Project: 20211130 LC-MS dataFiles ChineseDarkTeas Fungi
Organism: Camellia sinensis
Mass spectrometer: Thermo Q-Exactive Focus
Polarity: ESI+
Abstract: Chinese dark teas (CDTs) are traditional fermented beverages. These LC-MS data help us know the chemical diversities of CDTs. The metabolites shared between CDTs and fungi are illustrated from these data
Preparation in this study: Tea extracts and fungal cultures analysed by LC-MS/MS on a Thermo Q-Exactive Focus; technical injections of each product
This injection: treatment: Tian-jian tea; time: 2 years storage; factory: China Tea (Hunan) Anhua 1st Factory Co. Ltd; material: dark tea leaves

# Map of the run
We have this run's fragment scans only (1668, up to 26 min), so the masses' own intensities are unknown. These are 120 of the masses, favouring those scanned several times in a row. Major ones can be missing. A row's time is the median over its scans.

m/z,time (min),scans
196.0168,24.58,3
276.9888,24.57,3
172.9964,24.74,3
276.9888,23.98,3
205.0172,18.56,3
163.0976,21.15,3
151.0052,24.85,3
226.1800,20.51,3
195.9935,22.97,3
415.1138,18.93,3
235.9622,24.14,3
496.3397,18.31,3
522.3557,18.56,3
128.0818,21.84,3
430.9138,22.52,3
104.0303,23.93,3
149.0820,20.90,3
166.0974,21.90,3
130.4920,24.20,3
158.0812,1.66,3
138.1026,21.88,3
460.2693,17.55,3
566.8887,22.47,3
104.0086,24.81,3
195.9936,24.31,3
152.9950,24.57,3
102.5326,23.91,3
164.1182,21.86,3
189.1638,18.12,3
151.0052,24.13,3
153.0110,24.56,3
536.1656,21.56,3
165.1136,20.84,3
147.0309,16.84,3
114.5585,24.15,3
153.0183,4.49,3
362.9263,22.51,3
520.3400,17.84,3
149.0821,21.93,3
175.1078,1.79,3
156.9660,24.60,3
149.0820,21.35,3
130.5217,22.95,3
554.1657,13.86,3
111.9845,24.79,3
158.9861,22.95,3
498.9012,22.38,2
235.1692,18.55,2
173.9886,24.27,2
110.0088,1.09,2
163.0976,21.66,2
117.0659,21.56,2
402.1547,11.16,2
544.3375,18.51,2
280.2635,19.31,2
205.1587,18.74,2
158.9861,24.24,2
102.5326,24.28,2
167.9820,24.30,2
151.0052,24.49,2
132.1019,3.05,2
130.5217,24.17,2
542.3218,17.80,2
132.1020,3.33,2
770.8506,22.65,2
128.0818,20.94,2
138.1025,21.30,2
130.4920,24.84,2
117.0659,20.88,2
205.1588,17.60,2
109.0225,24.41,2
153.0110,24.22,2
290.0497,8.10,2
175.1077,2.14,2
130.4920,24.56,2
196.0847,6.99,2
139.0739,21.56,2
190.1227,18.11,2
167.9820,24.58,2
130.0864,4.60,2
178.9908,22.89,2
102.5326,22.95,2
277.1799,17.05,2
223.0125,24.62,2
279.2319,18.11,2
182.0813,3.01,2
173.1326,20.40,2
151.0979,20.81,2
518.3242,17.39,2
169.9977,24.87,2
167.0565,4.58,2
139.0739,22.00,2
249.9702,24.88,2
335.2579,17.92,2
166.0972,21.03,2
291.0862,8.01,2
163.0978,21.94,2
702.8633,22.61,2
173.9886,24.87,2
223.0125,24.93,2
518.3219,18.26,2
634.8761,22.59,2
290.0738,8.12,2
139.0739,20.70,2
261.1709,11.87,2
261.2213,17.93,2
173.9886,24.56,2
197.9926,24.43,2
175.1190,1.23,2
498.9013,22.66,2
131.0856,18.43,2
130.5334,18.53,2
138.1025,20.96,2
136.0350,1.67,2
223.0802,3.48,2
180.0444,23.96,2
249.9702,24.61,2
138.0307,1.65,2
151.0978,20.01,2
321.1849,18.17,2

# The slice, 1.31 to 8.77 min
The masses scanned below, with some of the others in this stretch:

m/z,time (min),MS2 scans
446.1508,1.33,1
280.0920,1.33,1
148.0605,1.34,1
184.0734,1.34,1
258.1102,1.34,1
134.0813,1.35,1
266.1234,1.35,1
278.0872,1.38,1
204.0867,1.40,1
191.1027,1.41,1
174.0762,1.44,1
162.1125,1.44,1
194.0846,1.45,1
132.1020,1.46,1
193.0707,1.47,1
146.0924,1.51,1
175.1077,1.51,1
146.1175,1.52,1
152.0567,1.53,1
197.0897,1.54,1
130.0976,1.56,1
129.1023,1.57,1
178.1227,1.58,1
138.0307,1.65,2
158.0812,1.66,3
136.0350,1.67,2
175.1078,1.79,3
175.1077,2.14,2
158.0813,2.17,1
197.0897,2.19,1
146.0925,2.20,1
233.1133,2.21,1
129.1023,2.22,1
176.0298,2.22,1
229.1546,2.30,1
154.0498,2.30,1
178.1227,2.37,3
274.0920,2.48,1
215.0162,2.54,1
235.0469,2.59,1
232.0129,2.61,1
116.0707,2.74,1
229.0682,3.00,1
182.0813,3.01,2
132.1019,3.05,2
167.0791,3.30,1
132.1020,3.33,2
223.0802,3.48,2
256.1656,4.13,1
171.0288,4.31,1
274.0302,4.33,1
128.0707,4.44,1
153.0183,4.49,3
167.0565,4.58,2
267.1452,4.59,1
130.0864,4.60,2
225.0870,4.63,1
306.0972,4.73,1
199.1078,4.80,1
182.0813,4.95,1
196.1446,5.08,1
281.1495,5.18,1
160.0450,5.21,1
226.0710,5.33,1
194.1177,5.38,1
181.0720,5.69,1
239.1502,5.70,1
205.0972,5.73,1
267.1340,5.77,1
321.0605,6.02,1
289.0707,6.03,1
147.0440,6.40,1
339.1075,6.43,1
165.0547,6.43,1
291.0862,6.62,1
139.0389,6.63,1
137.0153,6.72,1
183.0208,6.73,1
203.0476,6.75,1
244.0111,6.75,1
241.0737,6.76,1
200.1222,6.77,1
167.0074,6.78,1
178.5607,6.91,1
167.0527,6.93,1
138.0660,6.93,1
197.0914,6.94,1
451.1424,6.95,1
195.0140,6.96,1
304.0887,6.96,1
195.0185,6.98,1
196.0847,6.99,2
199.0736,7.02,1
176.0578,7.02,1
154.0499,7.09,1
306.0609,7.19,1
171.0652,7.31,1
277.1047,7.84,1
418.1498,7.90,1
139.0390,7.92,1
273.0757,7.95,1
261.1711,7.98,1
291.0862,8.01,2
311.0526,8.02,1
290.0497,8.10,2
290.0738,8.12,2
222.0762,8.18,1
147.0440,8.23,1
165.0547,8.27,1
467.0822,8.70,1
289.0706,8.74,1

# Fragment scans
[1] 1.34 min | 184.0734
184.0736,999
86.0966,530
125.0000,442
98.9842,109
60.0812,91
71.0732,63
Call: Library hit: Phosphocholine; C5H15NO4P; [M]+; C[N+](C)(C)CCOP(=O)(O)O.
Peak assignments: 184.0736 precursor; 125.0000 C2H6O4P+ (C3H9N lost); 98.9842 H4O4P+ (C5H11N lost); 86.0966 C5H12N+ (H3PO4 lost); 60.0812 C3H10N+ protonated trimethylamine

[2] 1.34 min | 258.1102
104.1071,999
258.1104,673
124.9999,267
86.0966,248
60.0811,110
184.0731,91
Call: Putatively Glycero-3-phosphocholine (C8H20NO6P, [M+H]+): C(O)(CO)COP(=O)([O-])OCC[N+](C)(C)C.
Peak assignments: 258.1104 precursor; 184.0731 C5H15NO4P+ (C3H6O2 lost); 124.9999 C2H6O4P+; 104.1071 C5H14NO+; 86.0966 C5H12N+; 60.0811 C3H10N+

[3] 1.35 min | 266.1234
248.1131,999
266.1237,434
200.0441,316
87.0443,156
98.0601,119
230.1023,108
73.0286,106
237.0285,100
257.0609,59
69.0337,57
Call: Ion C10H20NO7+, likely [M+H]+ of C10H19NO7; structure open.
Ranked candidates for C10H19NO7 [M+H]+: O=C(O)CCCNCC1(O)OCC(O)C(O)C1O (0.33); 1-[(3-carboxypropyl)amino]-1-deoxy-fructofuranose, O=C(O)CCCNCC1(O)OC(CO)C(O)C1O (0.14); OC1CNC(COC2OCC(O)C(O)C2O)C1O (0.04); other (0.49)
Peak assignments: 266.1237 precursor; 248.1131 C10H18NO6+ (H2O lost); 230.1023 C10H16NO5+ (2 H2O lost); 98.0601 C5H8NO+; 87.0443 C4H7O2+; 73.0286 C3H5O2+; 69.0337 C4H5O+

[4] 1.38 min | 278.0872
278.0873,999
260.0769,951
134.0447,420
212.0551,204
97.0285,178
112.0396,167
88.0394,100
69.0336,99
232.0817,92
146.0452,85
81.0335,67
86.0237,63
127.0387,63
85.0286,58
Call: Ion formula C10H16NO8+; adduct and structure open. Likely class: Carboxylic acids and derivatives.
Ranked candidates for C10H17NO9 [M+H-H2O]+: O=CC(NC(CC(=O)O)C(=O)O)C(O)C(O)C(O)CO (0.06); O=C(O)CC(NCC(=O)C(O)C(O)C(O)CO)C(=O)O (0.05); other (0.89)
Peak assignments: 278.0873 precursor; 260.0769 C10H14NO7+ (H2O lost); 232.0817 C9H14NO6+ (CH2O2 lost); 212.0551 C9H10NO5+; 146.0452 C5H8NO4+; 134.0447 C4H8NO4+; 127.0387 C6H7O3+; 112.0396 C5H6NO2+; 97.0285 C5H5O2+; 88.0394 C3H6NO2+; 86.0237 C3H4NO2+; 85.0286 C4H5O2+; 81.0335 C5H5O+; 69.0336 C4H5O+

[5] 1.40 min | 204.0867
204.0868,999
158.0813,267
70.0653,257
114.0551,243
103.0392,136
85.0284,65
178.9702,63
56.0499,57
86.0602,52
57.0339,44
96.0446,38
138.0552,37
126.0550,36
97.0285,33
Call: Ion formula C8H14NO5+; adduct and structure open.
Peak assignments: 204.0868 precursor; 158.0813 C7H12NO3+ (CH2O2 lost); 138.0552 C7H8NO2+; 126.0550 C6H8NO2+ (C2H6O3 lost); 114.0551 C5H8NO2+ (C3H6O3 lost); 103.0392 C4H7O3+; 97.0285 C5H5O2+; 96.0446 C5H6NO+; 86.0602 C4H8NO+; 85.0284 C4H5O2+; 70.0653 C4H8N+; 57.0339 C3H5O+; 56.0499 C3H6N+

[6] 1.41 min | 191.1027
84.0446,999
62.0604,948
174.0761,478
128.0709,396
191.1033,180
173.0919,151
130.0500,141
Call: [M+H]+ of C7H14N2O4; best candidate, uncertain: n5-(2-hydroxyethyl)-l-glutamine, NC(CCC(=O)NCCO)C(=O)O. Likely class: Carboxylic acids and derivatives.
Ranked candidates for C7H14N2O4 [M+H]+: n5-(2-hydroxyethyl)-l-glutamine, NC(CCC(=O)NCCO)C(=O)O (0.65); 2-amino-5-(2-aminoethoxy)-5-oxopentanoic acid, NCCOC(=O)CCC(N)C(=O)O (0.12); other (0.23)
Peak assignments: 191.1033 precursor; 174.0761 C7H12NO4+ (NH3 lost); 173.0919 C7H13N2O3+ (H2O lost); 130.0500 C5H8NO3+ (C2H7NO lost); 128.0709 C6H10NO2+ (CH5NO2 lost); 84.0446 C4H6NO+; 62.0604 C2H8NO+

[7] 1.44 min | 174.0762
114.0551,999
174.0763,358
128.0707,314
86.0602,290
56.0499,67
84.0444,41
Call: Comes out with scan 6, and together they fit one molecule, C7H14N2O4, as [M+H]+ there and [M+H-NH3]+ here. So this ion is probably C7H12NO4+.
Peak assignments: 174.0763 precursor; 128.0707 C6H10NO2+ (CH2O2 lost); 114.0551 C5H8NO2+ (C2H4O2 lost); 86.0602 C4H8NO+ (C3H4O3 lost); 84.0444 C4H6NO+ (C3H6O3 lost); 56.0499 C3H6N+

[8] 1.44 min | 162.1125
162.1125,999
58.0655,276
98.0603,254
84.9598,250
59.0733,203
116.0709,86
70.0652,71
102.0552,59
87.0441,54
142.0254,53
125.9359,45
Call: Ion formula C7H16NO3+; adduct and structure open.
Ranked candidates: (2-hydroxy-3-methoxy-3-oxopropyl)-trimethylazanium, COC(=O)C(O)C[N+](C)(C)C as [M]+ (0.08); C[N+](C)(C)CC(=O)OCCO as [M]+ (in silico) (0.07); homoserine betaine, C[N+](C)(C)C(CCO)C(=O)[O-] as [M+H]+ (0.05); other (0.80)
Peak assignments: 162.1125 precursor; 116.0709 C5H10NO2+ (C2H6O lost); 102.0552 C4H8NO2+ (C3H8O lost); 98.0603 C5H8NO+; 87.0441 C4H7O2+ (C3H9NO lost); 70.0652 C4H8N+ (C3H8O3 lost); 58.0655 C3H8N+

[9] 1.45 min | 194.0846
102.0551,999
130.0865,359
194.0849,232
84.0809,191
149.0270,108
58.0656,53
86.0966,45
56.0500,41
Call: Ion formula C7H16NO3S+; adduct and structure open. Likely class: Carboxylic acids and derivatives.
Peak assignments: 194.0849 precursor; 149.0270 C5H9O3S+ (C2H7N lost); 130.0865 C6H12NO2+ (CH4OS lost); 102.0551 C4H8NO2+ (C3H8OS lost); 86.0966 C5H12N+; 84.0809 C5H10N+; 58.0656 C3H8N+; 56.0500 C3H6N+

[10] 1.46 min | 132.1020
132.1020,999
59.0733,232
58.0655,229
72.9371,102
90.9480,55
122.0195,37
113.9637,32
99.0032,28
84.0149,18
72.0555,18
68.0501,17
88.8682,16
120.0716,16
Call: Ion formula C6H14NO2+; adduct and structure open.
Ranked candidates: Alanine betaine, CC(C(=O)[O-])[N+](C)(C)C as [M+H]+ (0.37); Beta-alanine betaine, C[N+](C)(C)CCC(=O)[O-] as [M+H]+ (0.05); (3-hydroxy-2-oxopropyl)-trimethylazanium, C[N+](C)(C)CC(=O)CO as [M]+ (0.05); (1-hydroxy-2-oxopropyl)-trimethylazanium, CC(=O)C(O)[N+](C)(C)C as [M]+ (0.04); other (0.49)
Peak assignments: 132.1020 precursor; 68.0501 C4H6N+; 58.0655 C3H8N+ (C3H6O2 lost)

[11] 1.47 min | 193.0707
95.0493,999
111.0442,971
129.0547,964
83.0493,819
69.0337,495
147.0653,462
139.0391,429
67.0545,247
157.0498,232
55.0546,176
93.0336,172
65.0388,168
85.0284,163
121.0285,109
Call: Quinic acid, C7H12O6, [M+H]+, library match (level 2). SMILES O=C(O)C1(O)CC(O)C(O)C(O)C1. Belongs to Organic oxygen compounds > Organooxygen compounds.
Peak assignments: 157.0498 C7H9O4+ (2 H2O lost); 147.0653 C6H11O4+ (CH2O2 lost); 139.0391 C7H7O3+ (3 H2O lost); 129.0547 C6H9O3+ (CH2O2 + H2O lost); 121.0285 C7H5O2+; 111.0442 C6H7O2+; 95.0493 C6H7O+; 93.0336 C6H5O+; 85.0284 C4H5O2+; 83.0493 C5H7O+; 69.0337 C4H5O+; 67.0545 C5H7+; 65.0388 C5H5+; 55.0546 C4H7+

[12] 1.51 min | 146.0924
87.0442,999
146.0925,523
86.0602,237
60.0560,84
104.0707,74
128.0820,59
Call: [M+H]+ of 4-guanidinobutanoic acid (C5H11N3O2); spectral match. N=C(N)NCCCC(=O)O. Compound class: Organic acids and derivatives / Carboxylic acids and derivatives.
Peak assignments: 146.0925 precursor; 128.0820 C5H10N3O+ (H2O lost); 104.0707 C4H10NO2+ (CH2N2 lost); 87.0442 C4H7O2+ (*CCCC(=O)O); 86.0602 C4H8NO+ (CH4N2O lost)

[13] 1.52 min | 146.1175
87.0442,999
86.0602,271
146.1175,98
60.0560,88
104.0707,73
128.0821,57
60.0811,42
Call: Ion formula C7H16NO2+; adduct and structure open.
Peak assignments: 146.1175 precursor; 104.0707 C4H10NO2+ (C3H6 lost); 87.0442 C4H7O2+ (C3H9N lost); 86.0602 C4H8NO+ (C3H8O lost); 60.0811 C3H10N+ (C4H6O2 lost)

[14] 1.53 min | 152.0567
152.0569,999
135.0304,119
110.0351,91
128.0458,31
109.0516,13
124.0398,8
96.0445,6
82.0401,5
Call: Ion formula C5H6N5O+; adduct and structure open. Likely class: Imidazopyrimidines.
Peak assignments: 152.0569 precursor; 135.0304 C5H3N4O+ (NH3 lost); 110.0351 C4H4N3O+ (CH2N2 lost); 109.0516 C4H5N4+ (HNCO lost); 82.0401 C3H4N3+ (C2H2N2O lost)

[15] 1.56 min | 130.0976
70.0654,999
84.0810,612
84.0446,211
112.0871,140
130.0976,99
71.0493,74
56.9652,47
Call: Ion formula C5H12N3O+; adduct and structure open.
Ranked candidates for C5H11N3O [M+H]+: 4-guanidinobutanal, N=C(N)NCCCC=O (0.24); 2-hydroxypyrrolidine-1-carboximidamide, N=C(N)N1CCCC1O (0.04); other (0.72)
Peak assignments: 130.0976 precursor; 112.0871 C5H10N3+ (H2O lost); 84.0446 C4H6NO+ (CH6N2 lost); 71.0493 C4H7O+ (CH5N3 lost); 70.0654 C4H8N+ (CH4N2O lost)

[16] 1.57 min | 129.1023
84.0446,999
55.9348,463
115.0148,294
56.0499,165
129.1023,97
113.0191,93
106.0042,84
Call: Ion formula C6H13N2O+; adduct and structure open. May be an in-source fragment.
Peak assignments: 129.1023 precursor; 84.0446 C4H6NO+ (C2H7N lost); 56.0499 C3H6N+ (C3H7NO lost)

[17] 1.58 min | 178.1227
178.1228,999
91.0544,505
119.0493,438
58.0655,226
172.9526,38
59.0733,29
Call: Ion formula C11H16NO+; adduct and structure open.
Ranked candidates for C11H16NO [M]+: (3-formylphenyl)methyl-trimethylazanium, C[N+](C)(C)Cc1cccc(C=O)c1 (0.34); (2-formylphenyl)methyl-trimethylazanium, C[N+](C)(C)Cc1ccccc1C=O (0.27); trimethyl(phenacyl)azanium, C[N+](C)(C)CC(=O)c1ccccc1 (0.16); (4-formylphenyl)methyl-trimethylazanium, C[N+](C)(C)Cc1ccc(C=O)cc1 (0.04); other (0.19)
Peak assignments: 178.1228 precursor; 119.0493 C8H7O+ (C3H9N lost); 91.0544 C7H7+ (C4H9NO lost); 58.0655 C3H8N+

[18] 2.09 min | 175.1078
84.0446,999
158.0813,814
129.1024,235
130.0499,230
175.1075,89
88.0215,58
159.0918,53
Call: [M+H]+ of C7H14N2O3, probably Theanine, CCNC(=O)CCC(N)C(=O)O. Likely class: Carboxylic acids and derivatives.
Ranked candidates for C7H14N2O3 [M+H]+: Theanine, CCNC(=O)CCC(N)C(=O)O (0.88); other (0.12)
Peak assignments: 175.1075 precursor; 158.0813 C7H12NO3+ (NH3 lost); 130.0499 C5H8NO3+ (C2H7N lost); 129.1024 C6H13N2O+ (CH2O2 lost); 84.0446 C4H6NO+ (C3H9NO2 lost)

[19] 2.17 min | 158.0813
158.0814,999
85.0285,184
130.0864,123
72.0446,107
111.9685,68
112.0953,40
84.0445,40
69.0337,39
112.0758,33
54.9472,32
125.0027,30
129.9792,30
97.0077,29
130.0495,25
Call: Appears at about the same time as scan 18, and the two masses fit one molecule, C7H14N2O3, as [M+H]+ there and [M+H-NH3]+ here. The ion is then C7H12NO3+.
Peak assignments: 158.0814 precursor; 130.0864 C6H12NO2+ (CO lost); 130.0495 C5H8NO3+ (C2H4 lost); 112.0758 C6H10NO+ (CH2O2 lost); 85.0285 C4H5O2+ (C3H7NO lost); 84.0445 C4H6NO+ (C3H6O2 lost); 72.0446 C3H6NO+ (C4H6O2 lost); 69.0337 C4H5O+ (C3H7NO2 lost)

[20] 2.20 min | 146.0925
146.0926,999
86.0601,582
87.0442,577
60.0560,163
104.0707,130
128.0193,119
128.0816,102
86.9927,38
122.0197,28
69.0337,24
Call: Ion C5H12N3O2+, likely [M+H]+ of C5H11N3O2; structure open.
Ranked candidates for C5H11N3O2 [M+H]+: 4-guanidinobutanoic acid, NC(N)=NCCCC(=O)O (0.27); 4-(hydrazinylmethylideneamino)butanoic acid, NN=CNCCCC(=O)O (0.21); other (0.52)
Peak assignments: 146.0926 precursor; 128.0816 C5H10N3O+ (H2O lost); 104.0707 C4H10NO2+ (CH2N2 lost); 87.0442 C4H7O2+ (CH5N3 lost); 86.0601 C4H8NO+ (CH4N2O lost); 69.0337 C4H5O+ (CH7N3O lost)

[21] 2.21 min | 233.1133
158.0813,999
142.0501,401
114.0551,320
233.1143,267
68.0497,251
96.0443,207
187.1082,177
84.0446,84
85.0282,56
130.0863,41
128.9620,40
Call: Ion C9H17N2O5+, likely [M+H]+ of C9H16N2O5; structure open.
Peak assignments: 233.1143 precursor; 187.1082 C8H15N2O3+ (CH2O2 lost); 158.0813 C7H12NO3+ (C2H5NO2 lost); 142.0501 C6H8NO3+ (C3H9NO2 lost); 130.0863 C6H12NO2+; 114.0551 C5H8NO2+; 96.0443 C5H6NO+; 85.0282 C4H5O2+; 84.0446 C4H6NO+; 68.0497 C4H6N+

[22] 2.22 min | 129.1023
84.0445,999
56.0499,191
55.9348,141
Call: Ion formula C6H13N2O+; adduct and structure open.
Ranked candidates for C6H12N2O [M+H]+: 5-(dimethylamino)pyrrolidin-2-one, CN(C)C1CCC(=O)N1 (0.08); 4-amino-N,N-dimethylbut-2-enamide, CN(C)C(=O)C=CCN (0.04); other (0.88)
Peak assignments: 84.0445 C4H6NO+ (C2H7N lost); 56.0499 C3H6N+ (C3H7NO lost)

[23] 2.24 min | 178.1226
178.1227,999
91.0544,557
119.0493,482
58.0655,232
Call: Ion formula C11H16NO+; adduct and structure open.
Ranked candidates for C11H16NO [M]+: (3-formylphenyl)methyl-trimethylazanium, C[N+](C)(C)Cc1cccc(C=O)c1 (0.34); (2-formylphenyl)methyl-trimethylazanium, C[N+](C)(C)Cc1ccccc1C=O (0.27); trimethyl(phenacyl)azanium, C[N+](C)(C)CC(=O)c1ccccc1 (0.16); (4-formylphenyl)methyl-trimethylazanium, C[N+](C)(C)Cc1ccc(C=O)cc1 (0.04); other (0.19)
Peak assignments: 178.1227 precursor; 119.0493 C8H7O+ (C3H9N lost); 91.0544 C7H7+ (C4H9NO lost); 58.0655 C3H8N+

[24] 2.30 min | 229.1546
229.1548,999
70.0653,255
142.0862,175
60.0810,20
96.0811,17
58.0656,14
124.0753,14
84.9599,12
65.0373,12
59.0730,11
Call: Ion formula C11H21N2O3+; adduct and structure open. Likely class: Carboxylic acids and derivatives.
Peak assignments: 229.1548 precursor; 142.0862 C7H12NO2+ (C4H9NO lost); 124.0753 C7H10NO+; 96.0811 C6H10N+; 70.0653 C4H8N+; 60.0810 C3H10N+; 58.0656 C3H8N+

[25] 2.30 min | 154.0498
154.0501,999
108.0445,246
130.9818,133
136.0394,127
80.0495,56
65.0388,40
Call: Ion C7H8NO3+, likely [M+H]+ of C7H7NO3; structure open. Likely class: Benzene and substituted derivatives.
Ranked candidates for C7H7NO3 [M+H]+: 5-Aminosalicylic acid, Nc1ccc(O)c(C(=O)O)c1 (0.21); 3-amino-4-hydroxybenzoic acid, Nc1cc(C(=O)O)ccc1O (0.05); 4-hydroxy-3-hydroxyiminocyclohexa-1,5-diene-1-carbaldehyde, O=CC1=CC(=NO)C(O)C=C1 (0.05); other (0.69)
Peak assignments: 154.0501 precursor; 136.0394 C7H6NO2+ (H2O lost); 108.0445 C6H6NO+ (CH2O2 lost); 80.0495 C5H6N+ (C2H2O3 lost); 65.0388 C5H5+ (C2H3NO3 lost)

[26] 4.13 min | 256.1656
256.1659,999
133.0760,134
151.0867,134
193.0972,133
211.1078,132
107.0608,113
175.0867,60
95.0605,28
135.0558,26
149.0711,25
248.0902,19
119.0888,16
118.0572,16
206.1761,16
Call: Ion formula C12H22N3O3+; adduct and structure open.
Peak assignments: 256.1659 precursor; 211.1078 C10H15N2O3+ (C2H7N lost); 193.0972 C10H13N2O2+; 175.0867 C10H11N2O+; 151.0867 C8H11N2O+; 135.0558 C7H7N2O+; 133.0760 C8H9N2+; 107.0608 C6H7N2+; 95.0605 C5H7N2+

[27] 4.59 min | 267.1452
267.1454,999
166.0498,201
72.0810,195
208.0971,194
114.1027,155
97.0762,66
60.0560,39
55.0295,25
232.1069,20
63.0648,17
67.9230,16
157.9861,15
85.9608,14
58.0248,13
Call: Ion C12H19N4O3+, likely [M+H]+ of C12H18N4O3; structure open. Likely class: Benzene and substituted derivatives.
Peak assignments: 267.1454 precursor; 208.0971 C11H14NO3+ (CH5N3 lost); 166.0498 C8H8NO3+; 114.1027 C5H12N3+; 97.0762 C5H9N2+; 72.0810 C4H10N+; 55.0295 C2H3N2+

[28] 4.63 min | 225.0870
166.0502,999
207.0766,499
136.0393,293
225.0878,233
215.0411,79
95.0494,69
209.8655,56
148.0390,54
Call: Ion C10H13N2O4+, likely [M+H]+ of C10H12N2O4; structure open.
Ranked candidates for C10H12N2O4 [M+H]+: NC(=O)CCNc1cc(C(=O)O)ccc1O (in silico) (0.13); other (0.87)
Peak assignments: 225.0878 precursor; 207.0766 C10H11N2O3+ (H2O lost); 166.0502 C8H8NO3+ (C2H5NO lost); 148.0390 C8H6NO2+ (C2H7NO2 lost); 136.0393 C7H6NO2+ (C3H7NO2 lost); 95.0494 C6H7O+

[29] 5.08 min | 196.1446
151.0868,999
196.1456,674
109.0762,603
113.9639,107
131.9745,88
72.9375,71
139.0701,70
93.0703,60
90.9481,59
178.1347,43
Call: Ion formula C10H18N3O+; adduct and structure open.
Peak assignments: 196.1456 precursor; 178.1347 C10H16N3+ (H2O lost); 151.0868 C8H11N2O+ (C2H7N lost); 109.0762 C6H9N2+ (C4H9NO lost); 93.0703 C7H9+

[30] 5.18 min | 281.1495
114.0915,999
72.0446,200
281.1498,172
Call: Ion C14H21N2O4+, likely [M+H]+ of C14H20N2O4; structure open.
Peak assignments: 281.1498 precursor; 114.0915 C6H12NO+; 72.0446 C3H6NO+

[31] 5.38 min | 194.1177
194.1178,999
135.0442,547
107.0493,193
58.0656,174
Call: Ion C11H16NO2+, likely [M]+ of C11H16NO2; structure open.
Ranked candidates for C11H16NO2 [M]+: (4-carboxyphenyl)methyl-trimethylazanium, C[N+](C)(C)Cc1ccc(C(=O)O)cc1 (0.52); (3-carboxyphenyl)methyl-trimethylazanium, C[N+](C)(C)Cc1cccc(C(=O)O)c1 (0.06); other (0.42)
Peak assignments: 194.1178 precursor; 135.0442 C8H7O2+ (C3H9N lost); 107.0493 C7H7O+ (C4H9NO lost); 58.0656 C3H8N+

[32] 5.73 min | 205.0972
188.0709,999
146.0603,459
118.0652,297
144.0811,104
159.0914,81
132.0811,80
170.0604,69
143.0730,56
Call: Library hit: Tryptophan; C11H12N2O2; [M+H]+; NC(Cc1c[nH]c2ccccc12)C(=O)O. Could also be O=C(O)CNCc1c[nH]c2ccccc12. Compound class: Organoheterocyclic compounds / Indoles and derivatives.
Peak assignments: 188.0709 C11H10NO2+ (NH3 lost); 170.0604 C11H8NO+ (H2O + NH3 lost); 159.0914 C10H11N2+ (CH2O2 lost); 146.0603 C9H8NO+ (C2H5NO lost); 144.0811 C10H10N+ (CH3NO2 lost); 132.0811 C9H10N+ (C2H3NO2 lost); 118.0652 C8H8N+ (C3H5NO2 lost)

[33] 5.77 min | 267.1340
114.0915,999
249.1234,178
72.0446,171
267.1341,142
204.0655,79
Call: Ion C13H19N2O4+, likely [M+H]+ of C13H18N2O4; structure open.
Peak assignments: 267.1341 precursor; 249.1234 C13H17N2O3+ (H2O lost); 204.0655 C11H10NO3+; 114.0915 C6H12NO+; 72.0446 C3H6NO+

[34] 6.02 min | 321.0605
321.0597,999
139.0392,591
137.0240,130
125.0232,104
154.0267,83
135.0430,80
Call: Ion C15H13O8+, likely [M+H]+ of C15H12O8; structure open.
Peak assignments: 321.0597 precursor; 154.0267 C7H6O4+•; 139.0392 C7H7O3+; 137.0240 C7H5O3+; 125.0232 C6H5O3+

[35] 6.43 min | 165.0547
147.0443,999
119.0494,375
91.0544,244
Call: Ion formula C9H9O3+; adduct and structure open. Likely class: Cinnamic acids and derivatives.
Peak assignments: 147.0443 C9H7O2+ (H2O lost); 119.0494 C8H7O+ (CH2O2 lost); 91.0544 C7H7+ (C2H2O3 lost)

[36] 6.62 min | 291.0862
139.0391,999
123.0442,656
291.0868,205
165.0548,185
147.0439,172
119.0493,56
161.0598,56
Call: Putatively epicatechin (C15H14O6, [M+H]+): Oc1cc(O)c2c(c1)OC(c1ccc(O)c(O)c1)C(O)C2 The isomer 3`,4,4`,5,7-Pentahydroxyflavan (Oc1cc(O)c2c(c1)OC(c1ccc(O)c(O)c1)CC2O) fits about as well. Belongs to Phenylpropanoids and polyketides / Flavonoids.
Peak assignments: 291.0868 precursor; 165.0548 C9H9O3+; 161.0598 C10H9O2+; 147.0439 C9H7O2+; 139.0391 C7H7O3+; 123.0442 C7H7O2+; 119.0493 C8H7O+

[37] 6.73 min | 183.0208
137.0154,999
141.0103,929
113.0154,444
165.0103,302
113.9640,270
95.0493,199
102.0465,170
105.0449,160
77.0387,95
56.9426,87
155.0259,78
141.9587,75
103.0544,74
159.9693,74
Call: Ion C9H8ClO2+, likely [M+H]+ of C9H7ClO2; structure open.
Peak assignments: 165.0103 C9H6ClO+ (H2O lost); 155.0259 C8H8ClO+ (CO lost); 141.0103 C7H6ClO+ (C2H2O lost); 137.0154 C8H6Cl+ (CH2O2 lost); 113.0154 C6H6Cl+ (C3H2O2 lost); 103.0544 C8H7+ (CHClO2 lost); 102.0465 C8H6+•; 95.0493 C6H7O+ (C3HClO lost); 77.0387 C6H5+

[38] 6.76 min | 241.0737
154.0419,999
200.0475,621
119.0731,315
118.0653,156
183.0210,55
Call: Ion formula C11H14ClN2O2+; adduct and structure open. Likely class: Carboxylic acids and derivatives.
Peak assignments: 200.0475 C9H11ClNO2+ (C2H3N lost); 183.0210 C9H8ClO2+ (C2H6N2 lost); 154.0419 C8H9ClN+ (C3H5NO2 lost); 119.0731 C8H9N+•; 118.0653 C8H8N+

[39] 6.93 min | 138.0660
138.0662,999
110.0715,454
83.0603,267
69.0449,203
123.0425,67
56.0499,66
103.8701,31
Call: Ion C6H8N3O+, likely [M+H]+ of C6H7N3O; structure open.
Peak assignments: 138.0662 precursor; 123.0425 C5H5N3O+•; 110.0715 C5H8N3+ (CO lost); 83.0603 C4H7N2+ (C2HNO lost); 69.0449 C3H5N2+ (C3H3NO lost); 56.0499 C3H6N+ (C3H2N2O lost)

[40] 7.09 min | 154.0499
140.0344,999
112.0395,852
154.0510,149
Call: Ion formula C7H8NO3+; adduct and structure open. Likely class: Pyridines and derivatives.
Peak assignments: 154.0510 precursor; 140.0344 C6H6NO3+ (CH2 lost); 112.0395 C5H6NO2+ (C2H2O lost)

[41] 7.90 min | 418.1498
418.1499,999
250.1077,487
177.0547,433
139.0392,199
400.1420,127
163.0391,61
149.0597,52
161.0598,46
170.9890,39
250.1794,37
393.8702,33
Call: C21H23NO8, [M+H]+: N-ethyl-2-pyrrolidinone substituted flavan-3-ols (three hydroxy groups on B-ring) or an isomer (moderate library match). CCN1C(=O)CCC1c1c(O)cc(O)c2c1OC(c1cc(O)c(O)c(O)c1)C(O)C2. Belongs to Flavonoids.
Peak assignments: 418.1499 precursor; 250.1077 C13H16NO4+; 177.0547 C10H9O3+; 163.0391 C9H7O3+; 161.0598 C10H9O2+; 139.0392 C7H7O3+

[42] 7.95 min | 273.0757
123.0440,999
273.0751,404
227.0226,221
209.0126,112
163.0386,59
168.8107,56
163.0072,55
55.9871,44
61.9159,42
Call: Ion formula C15H13O5+; adduct and structure open.
Peak assignments: 273.0751 precursor; 163.0386 C9H7O3+; 123.0440 C7H7O2+

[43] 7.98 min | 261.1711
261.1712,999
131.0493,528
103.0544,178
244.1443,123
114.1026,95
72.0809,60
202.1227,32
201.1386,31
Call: Ion C14H21N4O+, likely [M+H]+ of C14H20N4O; structure open.
Ranked candidates for C14H20N4O [M+H]+: N-[4-(diaminomethylideneamino)butyl]-3-phenylprop-2-enamide, N=C(N)NCCCCNC(=O)C=Cc1ccccc1 (in silico) (0.23); other (0.77)
Peak assignments: 261.1712 precursor; 244.1443 C14H18N3O+ (NH3 lost); 202.1227 C13H16NO+ (CH5N3 lost); 201.1386 C13H17N2+ (CH4N2O lost); 131.0493 C9H7O+; 114.1026 C5H12N3+; 103.0544 C8H7+; 72.0809 C4H10N+

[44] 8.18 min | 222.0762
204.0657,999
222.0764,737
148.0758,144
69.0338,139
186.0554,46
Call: Ion C11H12NO4+, likely [M+H]+ of C11H11NO4; structure open.
Ranked candidates for C11H11NO4 [M+H]+: 2-hydroxy-5-(2-methylprop-2-enoylamino)benzoic acid, C=C(C)C(=O)Nc1ccc(O)c(C(=O)O)c1 (0.16); O=C1CCCNc2cc(C(=O)O)ccc2O1 (0.05); 5-[[(E)-but-2-enoyl]amino]-2-hydroxybenzoic acid, CC=CC(=O)Nc1ccc(O)c(C(=O)O)c1 (0.04); other (0.75)
Peak assignments: 222.0764 precursor; 204.0657 C11H10NO3+ (H2O lost); 186.0554 C11H8NO2+ (2 H2O lost); 148.0758 C9H10NO+ (C2H2O3 lost); 69.0338 C4H5O+

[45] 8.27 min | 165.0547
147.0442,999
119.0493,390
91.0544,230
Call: Ion formula C9H9O3+; adduct and structure open.
Peak assignments: 147.0442 C9H7O2+ (H2O lost); 119.0493 C8H7O+ (CH2O2 lost); 91.0544 C7H7+ (C2H2O3 lost)

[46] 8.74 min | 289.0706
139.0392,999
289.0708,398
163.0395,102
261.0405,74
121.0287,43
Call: Ion formula C15H13O6+; adduct and structure open. Likely class: Flavonoids.
Peak assignments: 289.0708 precursor; 261.0405 C13H9O6+ (C2H4 lost); 163.0395 C9H7O3+; 139.0392 C7H7O3+; 121.0287 C7H5O2+

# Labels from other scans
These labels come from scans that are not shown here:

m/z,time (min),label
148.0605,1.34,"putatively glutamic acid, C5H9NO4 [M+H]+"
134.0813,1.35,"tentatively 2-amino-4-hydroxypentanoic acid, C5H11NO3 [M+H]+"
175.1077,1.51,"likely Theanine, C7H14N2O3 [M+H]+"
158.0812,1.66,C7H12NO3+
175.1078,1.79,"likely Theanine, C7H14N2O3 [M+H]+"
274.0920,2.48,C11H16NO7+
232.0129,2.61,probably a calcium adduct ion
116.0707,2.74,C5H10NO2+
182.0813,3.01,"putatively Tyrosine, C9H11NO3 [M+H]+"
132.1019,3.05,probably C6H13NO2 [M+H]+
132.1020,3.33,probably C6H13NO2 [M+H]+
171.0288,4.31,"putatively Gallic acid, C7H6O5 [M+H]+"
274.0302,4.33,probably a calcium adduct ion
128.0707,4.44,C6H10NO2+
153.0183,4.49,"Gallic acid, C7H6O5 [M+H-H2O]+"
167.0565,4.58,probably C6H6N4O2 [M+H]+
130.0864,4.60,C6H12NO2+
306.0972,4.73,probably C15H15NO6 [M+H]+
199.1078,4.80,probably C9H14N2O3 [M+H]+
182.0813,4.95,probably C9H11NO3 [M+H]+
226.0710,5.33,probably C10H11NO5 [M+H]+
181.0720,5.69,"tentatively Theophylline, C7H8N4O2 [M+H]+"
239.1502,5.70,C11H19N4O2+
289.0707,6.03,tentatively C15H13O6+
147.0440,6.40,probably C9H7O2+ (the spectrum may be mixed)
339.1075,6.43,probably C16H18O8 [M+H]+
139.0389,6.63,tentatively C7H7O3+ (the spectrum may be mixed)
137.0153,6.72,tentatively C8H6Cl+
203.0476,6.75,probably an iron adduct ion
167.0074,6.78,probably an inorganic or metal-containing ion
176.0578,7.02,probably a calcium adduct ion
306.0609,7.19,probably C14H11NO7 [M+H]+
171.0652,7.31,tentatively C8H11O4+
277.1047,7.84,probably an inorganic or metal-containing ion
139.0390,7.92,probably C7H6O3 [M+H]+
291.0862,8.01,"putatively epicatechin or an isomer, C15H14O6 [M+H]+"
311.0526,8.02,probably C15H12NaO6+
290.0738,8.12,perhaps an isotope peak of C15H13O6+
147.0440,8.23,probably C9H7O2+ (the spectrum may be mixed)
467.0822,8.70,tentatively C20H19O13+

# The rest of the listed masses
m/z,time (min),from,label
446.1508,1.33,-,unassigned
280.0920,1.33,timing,probably [M+Na]+ of the molecule that gives 258.1102 (putatively Glycero-3-phosphocholine)
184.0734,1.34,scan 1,"putatively Phosphocholine, C5H15NO4P [M]+"
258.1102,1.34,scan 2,"putatively Glycero-3-phosphocholine, C8H20NO6P [M+H]+"
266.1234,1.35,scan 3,probably C10H19NO7 [M+H]+
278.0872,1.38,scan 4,C10H16NO8+
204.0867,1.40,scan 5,C8H14NO5+
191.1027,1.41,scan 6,"tentatively n5-(2-hydroxyethyl)-l-glutamine, C7H14N2O4 [M+H]+"
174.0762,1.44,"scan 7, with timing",probably [M+H-NH3]+ of the molecule that gives 191.1027 (tentatively n5-(2-hydroxyethyl)-l-glutamine)
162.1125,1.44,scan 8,C7H16NO3+
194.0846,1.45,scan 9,C7H16NO3S+
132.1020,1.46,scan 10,C6H14NO2+
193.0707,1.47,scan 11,"putatively Quinic acid, C7H12O6 [M+H]+"
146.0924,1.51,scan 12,"putatively 4-guanidinobutanoic acid, C5H11N3O2 [M+H]+"
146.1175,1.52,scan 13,C7H16NO2+
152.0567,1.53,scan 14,C5H6N5O+
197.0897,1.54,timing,probably [M+Na]+ of the molecule that gives 175.1077 (likely Theanine)
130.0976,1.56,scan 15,C5H12N3O+
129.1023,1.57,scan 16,C6H13N2O+
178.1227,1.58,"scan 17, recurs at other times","C11H16NO+ (perhaps background, or a peak's tail)"
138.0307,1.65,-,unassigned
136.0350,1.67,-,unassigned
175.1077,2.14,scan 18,"likely Theanine, C7H14N2O3 [M+H]+"
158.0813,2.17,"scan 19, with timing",probably [M+H-NH3]+ of the molecule that gives 175.1077 (likely Theanine)
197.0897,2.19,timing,probably [M+Na]+ of the molecule that gives 175.1077 (likely Theanine)
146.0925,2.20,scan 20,probably C5H11N3O2 [M+H]+
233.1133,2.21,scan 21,probably C9H16N2O5 [M+H]+
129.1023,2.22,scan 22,C6H13N2O+
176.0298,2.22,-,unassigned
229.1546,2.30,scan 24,C11H21N2O3+
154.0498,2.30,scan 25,probably C7H7NO3 [M+H]+
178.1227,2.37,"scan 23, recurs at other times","C11H16NO+ (perhaps background, or a peak's tail)"
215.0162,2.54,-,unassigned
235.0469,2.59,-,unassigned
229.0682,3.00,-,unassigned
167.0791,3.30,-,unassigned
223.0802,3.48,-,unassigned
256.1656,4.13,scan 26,C12H22N3O3+
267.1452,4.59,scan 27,probably C12H18N4O3 [M+H]+
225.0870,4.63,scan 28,probably C10H12N2O4 [M+H]+
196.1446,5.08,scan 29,C10H18N3O+
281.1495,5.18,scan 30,probably C14H20N2O4 [M+H]+
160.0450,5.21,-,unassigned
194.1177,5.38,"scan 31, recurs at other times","probably C11H16NO2 [M]+ (perhaps background, or a peak's tail)"
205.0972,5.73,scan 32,"putatively Tryptophan or an isomer, C11H12N2O2 [M+H]+"
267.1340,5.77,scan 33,probably C13H18N2O4 [M+H]+
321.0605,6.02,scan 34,probably C15H12O8 [M+H]+
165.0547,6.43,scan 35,C9H9O3+
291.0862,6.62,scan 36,"putatively epicatechin or an isomer, C15H14O6 [M+H]+"
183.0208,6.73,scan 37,probably C9H7ClO2 [M+H]+
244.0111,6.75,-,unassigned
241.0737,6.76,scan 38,C11H14ClN2O2+
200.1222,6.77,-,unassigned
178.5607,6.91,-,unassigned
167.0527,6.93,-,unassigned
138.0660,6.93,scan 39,probably C6H7N3O [M+H]+
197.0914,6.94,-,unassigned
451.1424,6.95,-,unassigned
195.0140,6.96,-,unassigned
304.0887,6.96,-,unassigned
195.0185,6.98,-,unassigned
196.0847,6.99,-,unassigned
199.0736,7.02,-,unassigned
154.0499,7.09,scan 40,C7H8NO3+
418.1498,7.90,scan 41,"tentatively N-ethyl-2-pyrrolidinone substituted flavan-3-ols (three hydroxy groups on B-ring) or an isomer, C21H23NO8 [M+H]+"
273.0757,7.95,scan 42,C15H13O5+
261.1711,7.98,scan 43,probably C14H20N4O [M+H]+
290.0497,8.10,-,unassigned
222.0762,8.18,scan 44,probably C11H11NO4 [M+H]+
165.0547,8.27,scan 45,C9H9O3+
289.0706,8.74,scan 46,C15H13O6+

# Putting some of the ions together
- At 1.34 min, 2 masses probably come from one molecule, putatively Glycero-3-phosphocholine (C8H20NO6P): 258.1102 [M+H]+ and 280.0920 [M+Na]+.
- At 1.41 min, 2 masses probably come from one molecule, tentatively n5-(2-hydroxyethyl)-l-glutamine (C7H14N2O4): 191.1027 [M+H]+ and 174.0762 [M+H-NH3]+.
- At 1.51 min, 2 masses probably come from one molecule, likely Theanine (C7H14N2O3): 175.1077 [M+H]+ and 197.0897 [M+Na]+.
- At 2.14 min, 3 masses probably come from one molecule, likely Theanine (C7H14N2O3): 175.1077 [M+H]+, 197.0897 [M+Na]+ and 158.0813 [M+H-NH3]+.